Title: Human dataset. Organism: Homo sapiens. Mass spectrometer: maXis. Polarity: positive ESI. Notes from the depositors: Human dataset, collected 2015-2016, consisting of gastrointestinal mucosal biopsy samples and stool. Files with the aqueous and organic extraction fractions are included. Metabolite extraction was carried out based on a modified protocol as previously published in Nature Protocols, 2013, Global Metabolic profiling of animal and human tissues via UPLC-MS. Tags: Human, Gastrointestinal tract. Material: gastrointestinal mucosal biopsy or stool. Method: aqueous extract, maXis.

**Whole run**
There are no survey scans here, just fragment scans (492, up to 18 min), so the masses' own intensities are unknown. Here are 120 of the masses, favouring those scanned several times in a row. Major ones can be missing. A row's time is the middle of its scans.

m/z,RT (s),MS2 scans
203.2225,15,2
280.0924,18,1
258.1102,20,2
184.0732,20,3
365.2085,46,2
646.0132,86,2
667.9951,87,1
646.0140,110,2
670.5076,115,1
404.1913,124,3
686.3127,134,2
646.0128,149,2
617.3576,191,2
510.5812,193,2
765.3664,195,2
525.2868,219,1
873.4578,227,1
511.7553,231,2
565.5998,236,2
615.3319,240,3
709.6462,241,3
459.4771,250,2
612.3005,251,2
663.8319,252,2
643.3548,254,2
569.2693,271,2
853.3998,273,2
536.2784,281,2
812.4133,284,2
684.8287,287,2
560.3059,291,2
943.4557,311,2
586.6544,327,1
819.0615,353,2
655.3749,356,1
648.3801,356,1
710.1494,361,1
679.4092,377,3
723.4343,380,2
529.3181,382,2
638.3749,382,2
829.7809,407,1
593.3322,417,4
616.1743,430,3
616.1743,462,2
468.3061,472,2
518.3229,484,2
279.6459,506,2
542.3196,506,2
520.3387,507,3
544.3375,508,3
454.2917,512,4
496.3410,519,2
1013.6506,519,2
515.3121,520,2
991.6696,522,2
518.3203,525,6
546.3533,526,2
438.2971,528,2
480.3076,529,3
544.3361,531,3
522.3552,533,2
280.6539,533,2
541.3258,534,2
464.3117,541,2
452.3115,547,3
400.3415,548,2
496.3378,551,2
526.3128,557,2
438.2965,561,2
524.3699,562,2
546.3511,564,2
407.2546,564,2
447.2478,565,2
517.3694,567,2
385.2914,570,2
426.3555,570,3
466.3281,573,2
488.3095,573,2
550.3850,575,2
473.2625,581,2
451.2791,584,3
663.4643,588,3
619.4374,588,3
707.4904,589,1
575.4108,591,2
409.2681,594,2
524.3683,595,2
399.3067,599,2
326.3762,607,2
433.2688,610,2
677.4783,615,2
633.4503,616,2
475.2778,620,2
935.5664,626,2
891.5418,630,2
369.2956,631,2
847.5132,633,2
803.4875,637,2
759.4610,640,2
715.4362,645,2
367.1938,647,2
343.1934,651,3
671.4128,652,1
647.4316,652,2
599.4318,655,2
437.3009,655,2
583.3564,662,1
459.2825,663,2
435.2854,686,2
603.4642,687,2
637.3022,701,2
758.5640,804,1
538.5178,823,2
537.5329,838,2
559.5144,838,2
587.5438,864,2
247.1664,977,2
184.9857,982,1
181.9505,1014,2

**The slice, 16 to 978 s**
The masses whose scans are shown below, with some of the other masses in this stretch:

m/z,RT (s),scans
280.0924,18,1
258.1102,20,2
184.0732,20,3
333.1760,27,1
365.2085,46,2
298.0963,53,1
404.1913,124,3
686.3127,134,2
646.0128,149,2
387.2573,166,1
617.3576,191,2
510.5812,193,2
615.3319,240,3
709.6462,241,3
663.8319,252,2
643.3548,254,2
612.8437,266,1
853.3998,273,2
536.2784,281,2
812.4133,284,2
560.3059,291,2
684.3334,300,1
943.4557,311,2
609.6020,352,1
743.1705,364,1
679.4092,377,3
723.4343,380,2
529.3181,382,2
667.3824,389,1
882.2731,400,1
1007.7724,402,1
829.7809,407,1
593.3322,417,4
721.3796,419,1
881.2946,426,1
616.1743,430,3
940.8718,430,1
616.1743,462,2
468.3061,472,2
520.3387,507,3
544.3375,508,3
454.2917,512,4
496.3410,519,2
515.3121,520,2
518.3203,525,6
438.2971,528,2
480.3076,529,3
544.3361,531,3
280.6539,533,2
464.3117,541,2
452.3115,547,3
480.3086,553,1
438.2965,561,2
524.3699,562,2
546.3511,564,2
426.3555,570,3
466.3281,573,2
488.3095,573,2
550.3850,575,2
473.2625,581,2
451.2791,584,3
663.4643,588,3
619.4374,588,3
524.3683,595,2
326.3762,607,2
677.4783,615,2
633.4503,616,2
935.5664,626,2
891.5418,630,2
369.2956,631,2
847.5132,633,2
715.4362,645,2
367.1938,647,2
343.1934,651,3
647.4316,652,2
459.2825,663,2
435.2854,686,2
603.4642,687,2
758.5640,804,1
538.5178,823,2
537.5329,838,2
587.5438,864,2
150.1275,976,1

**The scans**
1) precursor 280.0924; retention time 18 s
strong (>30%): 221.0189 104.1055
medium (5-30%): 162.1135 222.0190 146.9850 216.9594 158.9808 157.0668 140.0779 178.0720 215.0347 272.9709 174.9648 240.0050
[M+Na]+ of C8H20NO6P; best candidate, uncertain: Glycero-3-phosphocholine, C[N+](C)(C)CCOP(=O)([O-])OCC(O)CO. Confidence 0.53. Class: Glycerophospholipids. A better scan would help confirm this.
Structure candidates for C8H20NO6P [M+Na]+, most likely first:
Glycero-3-phosphocholine, C[N+](C)(C)CCOP(=O)([O-])OCC(O)CO: 53%
beta-glycerylphosphocholine, C[N+](C)(C)CCOP(=O)([O-])OC(CO)CO: 10%
none of these: 37%
Annotated peaks:
m/z 104.1055 C5H14NO+ (C3H6NaO5P lost)
m/z 146.9850 C4H4O4P+
m/z 162.1135 C7H16NO3+ (CH4NaO3P lost)
m/z 221.0189 C5H11NaO6P+ (C3H9N lost)

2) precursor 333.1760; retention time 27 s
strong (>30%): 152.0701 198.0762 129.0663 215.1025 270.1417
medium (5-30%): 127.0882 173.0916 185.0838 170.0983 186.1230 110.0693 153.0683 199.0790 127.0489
C13H25N4O6+; most likely C13H24N4O6 as [M+H]+. No structure assigned. A better scan would help confirm this. Confidence 0.84.
Structure candidates for C13H24N4O6 [M+H]+, most likely first:
Thr-Asn-Val, CC(C)C(NC(=O)C(CC(N)=O)NC(=O)C(N)C(C)O)C(=O)O: 41%
none of these: 59%
Annotated peaks:
m/z 127.0489 C5H7N2O2+
m/z 129.0663 C5H9N2O2+
m/z 152.0701 C8H10NO2+ (C5H15N3O4 lost)
m/z 173.0916 C7H13N2O3+ (C6H12N2O3 lost)
m/z 186.1230 C8H16N3O2+ (C5H9NO4 lost)
m/z 198.0762 C9H12NO4+ (C4H13N3O2 lost)
m/z 215.1025 C9H15N2O4+ (C4H10N2O2 lost)

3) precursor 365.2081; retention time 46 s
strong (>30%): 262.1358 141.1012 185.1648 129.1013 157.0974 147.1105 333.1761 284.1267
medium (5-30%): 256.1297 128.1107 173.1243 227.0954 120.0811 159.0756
By mass alone: 120.0811 C8H10N+. Commonly read as 120.0811 (phenylalanine immonium), though other structures fit.

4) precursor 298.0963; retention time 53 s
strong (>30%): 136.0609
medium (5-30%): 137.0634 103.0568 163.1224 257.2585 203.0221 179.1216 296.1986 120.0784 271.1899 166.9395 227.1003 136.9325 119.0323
Best ion formula, uncertain: C11H16N5O3S+. Confidence 0.66.
Structure candidates for C11H15N5O3S [M+H]+, most likely first:
5'-methylthioadenosine, CSCC1OC(n2cnc3c(N)ncnc32)C(O)C1O: 11%
CSC1C(O)C(CO)OC1n1cnc2c(N)ncnc21: 4%
none of these: 85%
Annotated peaks:
m/z 103.0568 C5H11S+ (C6H5N5O3 lost)
m/z 136.0609 C5H6N5+ (C6H10O3S lost)
m/z 163.1224 C10H15N2+ (CHN3O3S lost)
m/z 203.0221 C5H7N4O3S+ (C6H9N lost)

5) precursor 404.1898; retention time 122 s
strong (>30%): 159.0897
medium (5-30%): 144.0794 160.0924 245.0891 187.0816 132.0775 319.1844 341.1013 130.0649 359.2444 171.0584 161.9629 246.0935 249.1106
Best ion formula, uncertain: C19H26N5O5+. A better scan would help confirm this. Confidence 0.73.
Annotated peaks:
m/z 130.0649 C9H8N+
m/z 132.0775 C4H10N3O2+
m/z 144.0794 C10H10N+
m/z 187.0816 C6H11N4O3+
m/z 245.0891 C8H13N4O5+ (C11H13N lost)
m/z 249.1106 C14H17O4+ (C5H9N5O lost)

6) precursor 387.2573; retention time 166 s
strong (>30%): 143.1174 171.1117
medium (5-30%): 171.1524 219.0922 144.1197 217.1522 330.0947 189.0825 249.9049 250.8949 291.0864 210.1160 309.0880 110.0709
Best ion formula, uncertain: C18H35N4O5+. A better scan would help confirm this. Confidence 0.74.
Annotated peaks:
m/z 110.0709 C5H8N3+
m/z 143.1174 C7H15N2O+
m/z 171.1117 C8H15N2O2+

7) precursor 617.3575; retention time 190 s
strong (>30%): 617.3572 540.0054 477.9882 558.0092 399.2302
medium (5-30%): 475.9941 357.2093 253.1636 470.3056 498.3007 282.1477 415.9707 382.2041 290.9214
Best ion formula, uncertain: C26H49N8O9+. A better scan would help confirm this.

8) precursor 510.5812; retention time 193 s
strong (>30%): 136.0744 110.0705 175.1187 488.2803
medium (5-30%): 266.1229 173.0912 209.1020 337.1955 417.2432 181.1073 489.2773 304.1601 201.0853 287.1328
Unassigned.

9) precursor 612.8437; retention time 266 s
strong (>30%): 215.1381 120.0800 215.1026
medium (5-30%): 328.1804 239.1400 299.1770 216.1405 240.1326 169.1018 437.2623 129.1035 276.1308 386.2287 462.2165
By mass alone: 169.1018 C13H13+.

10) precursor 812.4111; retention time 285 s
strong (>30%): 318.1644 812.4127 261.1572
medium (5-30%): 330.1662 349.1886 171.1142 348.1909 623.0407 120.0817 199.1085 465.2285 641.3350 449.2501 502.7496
By mass alone: 120.0817 C8H10N+. Commonly read as 120.0817 (phenylalanine immonium), though other structures fit.

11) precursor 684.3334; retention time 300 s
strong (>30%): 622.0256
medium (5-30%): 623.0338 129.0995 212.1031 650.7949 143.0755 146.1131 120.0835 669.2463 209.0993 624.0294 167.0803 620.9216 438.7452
No confident match or formula.

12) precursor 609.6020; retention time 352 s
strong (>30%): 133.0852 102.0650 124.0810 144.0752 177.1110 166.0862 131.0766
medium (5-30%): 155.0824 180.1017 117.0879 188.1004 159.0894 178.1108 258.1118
By mass alone: 144.0752 C5H10N3O2+, 102.0650 C3H8N3O+.

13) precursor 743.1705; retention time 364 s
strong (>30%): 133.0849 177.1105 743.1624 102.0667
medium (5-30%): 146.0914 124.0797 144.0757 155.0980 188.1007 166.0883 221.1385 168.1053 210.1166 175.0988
By mass alone: 146.0914 C5H12N3O2+, 144.0757 C5H10N3O2+.

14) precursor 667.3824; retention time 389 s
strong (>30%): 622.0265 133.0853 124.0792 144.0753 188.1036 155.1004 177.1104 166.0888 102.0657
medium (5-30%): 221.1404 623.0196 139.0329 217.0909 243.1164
By mass alone: 144.0753 C5H10N3O2+.

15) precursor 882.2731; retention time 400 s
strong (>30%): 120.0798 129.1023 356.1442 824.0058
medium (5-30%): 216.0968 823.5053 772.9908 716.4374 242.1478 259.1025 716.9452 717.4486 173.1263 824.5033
No confident match or formula.

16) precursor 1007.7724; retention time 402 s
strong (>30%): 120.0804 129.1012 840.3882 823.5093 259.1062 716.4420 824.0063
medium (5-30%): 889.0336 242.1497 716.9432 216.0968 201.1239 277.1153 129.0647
By mass alone: 120.0804 C8H10N+. Commonly read as 120.0804 (phenylalanine immonium), though other structures fit.

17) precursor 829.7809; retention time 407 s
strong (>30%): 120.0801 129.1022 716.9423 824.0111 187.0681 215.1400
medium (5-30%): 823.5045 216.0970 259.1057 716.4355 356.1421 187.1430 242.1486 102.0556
By mass alone: 102.0556 C4H8NO2+.

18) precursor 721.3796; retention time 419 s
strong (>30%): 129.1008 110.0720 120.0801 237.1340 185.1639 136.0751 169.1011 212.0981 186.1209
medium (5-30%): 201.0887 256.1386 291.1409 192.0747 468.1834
By mass alone: 169.1011 C13H13+.

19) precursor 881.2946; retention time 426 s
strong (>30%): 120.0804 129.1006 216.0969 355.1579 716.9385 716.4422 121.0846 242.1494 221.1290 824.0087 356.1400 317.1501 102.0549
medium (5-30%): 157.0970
By mass alone: 120.0804 C8H10N+, 102.0549 C4H8NO2+. Commonly read as 120.0804 (phenylalanine immonium), though other structures fit.

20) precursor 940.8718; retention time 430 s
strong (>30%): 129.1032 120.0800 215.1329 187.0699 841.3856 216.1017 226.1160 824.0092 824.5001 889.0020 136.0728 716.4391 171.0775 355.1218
By mass alone: 129.1032 C6H13N2O+.

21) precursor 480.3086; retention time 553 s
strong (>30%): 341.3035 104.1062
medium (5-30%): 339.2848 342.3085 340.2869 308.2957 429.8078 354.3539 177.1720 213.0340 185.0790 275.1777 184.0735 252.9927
The ion is C23H47NO7P+. Confidence 0.96. Class: Glycerophospholipids. A better scan would help confirm this.
Annotated peaks:
m/z 104.1062 C5H14NO+
m/z 184.0735 C5H15NO4P+
m/z 185.0790 C9H13O4+
m/z 275.1777 C14H28O3P+
m/z 308.2957 C20H38NO+ (C3H9O6P lost)
m/z 340.2869 C20H38NO3+ (C3H9O4P lost)
m/z 341.3035 C21H41O3+ (C2H6NO4P lost)

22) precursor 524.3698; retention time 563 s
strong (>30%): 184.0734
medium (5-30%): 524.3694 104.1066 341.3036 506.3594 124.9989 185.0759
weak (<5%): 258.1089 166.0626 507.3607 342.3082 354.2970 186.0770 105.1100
[M+H]+ of LPC 18:0, C26H54NO7P (rule-based lipid annotation).
Annotated peaks:
m/z 104.1066 C5H14NO+
m/z 124.9989 C2H6O4P+
m/z 184.0734 C5H15NO4P+
m/z 341.3036 C21H41O3+ (C5H14NO4P lost)
m/z 506.3594 C26H53NO6P+ (H2O lost)
m/z 524.3694 C26H55NO7P+ precursor

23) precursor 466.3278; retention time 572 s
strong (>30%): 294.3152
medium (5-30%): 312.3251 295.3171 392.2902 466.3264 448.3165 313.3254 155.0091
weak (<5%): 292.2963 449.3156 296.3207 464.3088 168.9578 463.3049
C23H49NO6P+; most likely C23H48NO6P as [M+H]+. No structure assigned. Confidence 0.96. Class: Glycerophospholipids.
Structure candidates for C23H48NO6P [M+H]+, most likely first:
CCCCCCCCC=CCCCCCCCCNCCOP(=O)(O)OCC(O)CO (in silico): 9%
none of these: 91%
Annotated peaks:
m/z 155.0091 C3H8O5P+
m/z 294.3152 C20H40N+ (C3H9O6P lost)
m/z 312.3251 C20H42NO+ (C3H7O5P lost)
m/z 392.2902 C20H43NO4P+ (C3H6O2 lost)
m/z 448.3165 C23H47NO5P+ (H2O lost)
m/z 466.3264 C23H49NO6P+ precursor

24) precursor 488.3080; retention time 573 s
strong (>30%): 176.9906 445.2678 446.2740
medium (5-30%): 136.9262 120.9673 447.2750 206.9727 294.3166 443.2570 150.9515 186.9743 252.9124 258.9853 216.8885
Elutes with scan 23, and together they fit one molecule, C23H48NO6P, as [M+H]+ there and [M+Na]+ here. Likely the lipid LPE O-18:1 (C23H48NO6P, [M+Na]+). A better scan would help confirm this. Confidence 0.71.
Annotated peaks:
m/z 120.9673 C2H2O4P+
m/z 176.9906 C3H7NaO5P+
m/z 294.3166 C20H40N+ (C3H8NaO6P lost)
m/z 445.2678 C21H43NaO6P+ (C2H5N lost)

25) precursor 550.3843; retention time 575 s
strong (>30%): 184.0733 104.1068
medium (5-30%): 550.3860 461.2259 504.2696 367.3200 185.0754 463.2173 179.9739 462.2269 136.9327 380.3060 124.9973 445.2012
Lipid: LPC 20:1 (C28H56NO7P, [M+H]+). The chain is known only by its carbons and double bonds.
Annotated peaks:
m/z 104.1068 C5H14NO+
m/z 184.0733 C5H15NO4P+
m/z 367.3200 C23H43O3+ (C5H14NO4P lost)
m/z 550.3860 C28H57NO7P+ precursor

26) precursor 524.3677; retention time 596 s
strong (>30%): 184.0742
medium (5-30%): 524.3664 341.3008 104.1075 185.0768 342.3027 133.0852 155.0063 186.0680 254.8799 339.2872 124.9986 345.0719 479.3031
Fragments are those of a lysophosphatidylcholine. Mass fits LPC 18:0, C26H54NO7P, as [M+H]+.
Annotated peaks:
m/z 104.1075 C5H14NO+
m/z 124.9986 C2H6O4P+
m/z 339.2872 C21H39O3+
m/z 524.3664 C26H55NO7P+ precursor

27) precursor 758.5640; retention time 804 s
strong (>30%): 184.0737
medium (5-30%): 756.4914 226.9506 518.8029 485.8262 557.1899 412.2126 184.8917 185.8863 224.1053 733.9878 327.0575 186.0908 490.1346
PC 34:2, C42H80NO8P, [M+H]+; phosphatidylcholine by its class-specific fragments.
Annotated peaks:
m/z 184.0737 C5H15NO4P+
m/z 186.0908 C12H12NO+

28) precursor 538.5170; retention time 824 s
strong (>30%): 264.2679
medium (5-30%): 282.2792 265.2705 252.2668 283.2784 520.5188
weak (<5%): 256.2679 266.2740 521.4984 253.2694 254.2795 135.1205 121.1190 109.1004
ceramide; Cer 18:1;O2/16:0; C34H67NO3; [M+H]+.
Annotated peaks:
m/z 252.2668 C17H34N+
m/z 264.2679 C18H34N+
m/z 282.2792 C18H36NO+

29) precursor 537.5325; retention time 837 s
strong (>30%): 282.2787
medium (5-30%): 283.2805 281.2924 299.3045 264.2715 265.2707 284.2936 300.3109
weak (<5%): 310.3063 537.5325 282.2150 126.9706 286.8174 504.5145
C34H69N2O2+; most likely C34H68N2O2 as [M+H]+. No structure assigned. Confidence 0.95. Class: Fatty Acyls.
Structure candidates for C34H68N2O2 [M+H]+, most likely first:
N-[2-(hexadecanoylamino)ethyl]hexadecanamide, CCCCCCCCCCCCCCCC(=O)NCCNC(=O)CCCCCCCCCCCCCCC: 56%
none of these: 44%
Annotated peaks:
m/z 281.2924 C18H37N2+
m/z 282.2787 C18H36NO+
m/z 284.2936 C18H38NO+
m/z 299.3045 C18H39N2O+
m/z 537.5325 C34H69N2O2+ precursor

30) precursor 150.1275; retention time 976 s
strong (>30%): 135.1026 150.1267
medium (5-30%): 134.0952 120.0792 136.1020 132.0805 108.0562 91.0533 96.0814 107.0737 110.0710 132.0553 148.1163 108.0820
The ion is C10H16N+. Confidence 0.98.
Annotated peaks:
m/z 91.0533 C7H7+ (C3H9N lost)
m/z 96.0814 C6H10N+ (C4H6 lost)
m/z 134.0952 C9H12N+ (CH4 lost)
m/z 150.1267 C10H16N+ precursor

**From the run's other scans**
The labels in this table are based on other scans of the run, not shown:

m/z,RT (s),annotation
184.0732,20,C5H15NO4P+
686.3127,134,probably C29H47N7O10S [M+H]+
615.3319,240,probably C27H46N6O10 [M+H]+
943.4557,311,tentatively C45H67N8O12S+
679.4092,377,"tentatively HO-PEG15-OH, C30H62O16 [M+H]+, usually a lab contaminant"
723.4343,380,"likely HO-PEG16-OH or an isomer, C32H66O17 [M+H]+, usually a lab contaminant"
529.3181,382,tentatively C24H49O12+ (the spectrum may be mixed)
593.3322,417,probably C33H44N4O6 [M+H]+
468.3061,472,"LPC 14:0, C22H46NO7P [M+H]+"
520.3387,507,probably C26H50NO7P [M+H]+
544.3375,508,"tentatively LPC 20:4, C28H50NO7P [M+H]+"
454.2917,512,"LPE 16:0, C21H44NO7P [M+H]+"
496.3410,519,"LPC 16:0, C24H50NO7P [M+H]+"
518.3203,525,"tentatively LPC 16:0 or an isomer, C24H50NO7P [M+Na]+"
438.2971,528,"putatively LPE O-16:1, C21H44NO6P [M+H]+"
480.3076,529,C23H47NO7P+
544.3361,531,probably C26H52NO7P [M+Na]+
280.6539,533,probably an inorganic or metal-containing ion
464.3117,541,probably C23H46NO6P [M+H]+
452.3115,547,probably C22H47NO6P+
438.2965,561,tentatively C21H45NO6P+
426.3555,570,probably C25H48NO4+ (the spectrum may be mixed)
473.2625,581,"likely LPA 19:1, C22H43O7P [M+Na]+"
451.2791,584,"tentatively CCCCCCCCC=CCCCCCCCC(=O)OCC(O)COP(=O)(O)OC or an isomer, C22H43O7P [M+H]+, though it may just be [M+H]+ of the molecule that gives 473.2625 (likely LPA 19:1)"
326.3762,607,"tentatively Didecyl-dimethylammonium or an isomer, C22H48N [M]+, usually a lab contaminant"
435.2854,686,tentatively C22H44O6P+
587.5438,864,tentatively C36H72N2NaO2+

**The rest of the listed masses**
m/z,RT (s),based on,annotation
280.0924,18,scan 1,"tentatively Glycero-3-phosphocholine, C8H20NO6P [M+Na]+"
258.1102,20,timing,probably [M+H]+ of the molecule that gives 280.0924 (tentatively Glycero-3-phosphocholine)
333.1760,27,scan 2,probably C13H24N4O6 [M+H]+
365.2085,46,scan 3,not assigned
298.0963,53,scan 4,tentatively C11H16N5O3S+
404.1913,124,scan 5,tentatively C19H26N5O5+
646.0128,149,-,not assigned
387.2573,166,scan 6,tentatively C18H35N4O5+
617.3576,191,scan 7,tentatively C26H49N8O9+
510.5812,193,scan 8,not assigned
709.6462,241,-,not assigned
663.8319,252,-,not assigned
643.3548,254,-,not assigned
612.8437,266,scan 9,not assigned
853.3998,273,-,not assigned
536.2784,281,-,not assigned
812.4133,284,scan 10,not assigned
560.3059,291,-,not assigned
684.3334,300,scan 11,not assigned
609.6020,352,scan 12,not assigned
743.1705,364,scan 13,not assigned
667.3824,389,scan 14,not assigned
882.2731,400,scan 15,not assigned
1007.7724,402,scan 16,not assigned
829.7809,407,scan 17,not assigned
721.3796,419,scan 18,not assigned
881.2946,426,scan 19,not assigned
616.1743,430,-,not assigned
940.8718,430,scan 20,not assigned
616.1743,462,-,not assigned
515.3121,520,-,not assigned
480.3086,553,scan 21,probably C23H47NO7P+
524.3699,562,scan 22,"LPC 18:0, C26H54NO7P [M+H]+"
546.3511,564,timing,probably [M+Na]+ of the molecule that gives 524.3699 (LPC 18:0)
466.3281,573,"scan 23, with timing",probably [M+H]+ of the molecule that gives 488.3095 (likely LPE O-18:1)
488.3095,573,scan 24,"likely LPE O-18:1, C23H48NO6P [M+Na]+"
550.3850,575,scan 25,"LPC 20:1, C28H56NO7P [M+H]+"
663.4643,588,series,"probably an ethoxylated polymer, in a series with steps of C2H4O"
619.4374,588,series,"probably an ethoxylated polymer, in a series with steps of C2H4O"
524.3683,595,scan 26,"LPC 18:0, C26H54NO7P [M+H]+"
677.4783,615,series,"probably an ethoxylated polymer, in a series with steps of C2H4O"
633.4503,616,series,"probably an ethoxylated polymer, in a series with steps of C2H4O"
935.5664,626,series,"probably an ethoxylated polymer, in a series with steps of C2H4O"
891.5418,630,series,"probably an ethoxylated polymer, in a series with steps of C2H4O"
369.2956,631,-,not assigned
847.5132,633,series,"probably an ethoxylated polymer, in a series with steps of C2H4O"
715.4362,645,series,"probably an ethoxylated polymer, in a series with steps of C2H4O"
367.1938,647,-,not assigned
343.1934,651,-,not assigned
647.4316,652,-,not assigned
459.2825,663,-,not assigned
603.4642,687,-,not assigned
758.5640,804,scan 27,"PC 34:2, C42H80NO8P [M+H]+"
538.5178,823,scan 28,"Cer 18:1;O2/16:0, C34H67NO3 [M+H]+"
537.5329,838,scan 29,probably C34H68N2O2 [M+H]+
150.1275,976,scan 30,C10H16N+

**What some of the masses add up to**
- At 18 s, 2 masses probably come from one molecule, tentatively Glycero-3-phosphocholine (C8H20NO6P): 280.0924 [M+Na]+ and 258.1102 [M+H]+.
- At 562 s, 2 masses probably come from one molecule, LPC 18:0 (C26H54NO7P): 524.3699 [M+H]+ and 546.3511 [M+Na]+.
- At 573 s, 2 masses probably come from one molecule, likely LPE O-18:1 (C23H48NO6P): 488.3095 [M+Na]+ and 466.3281 [M+H]+.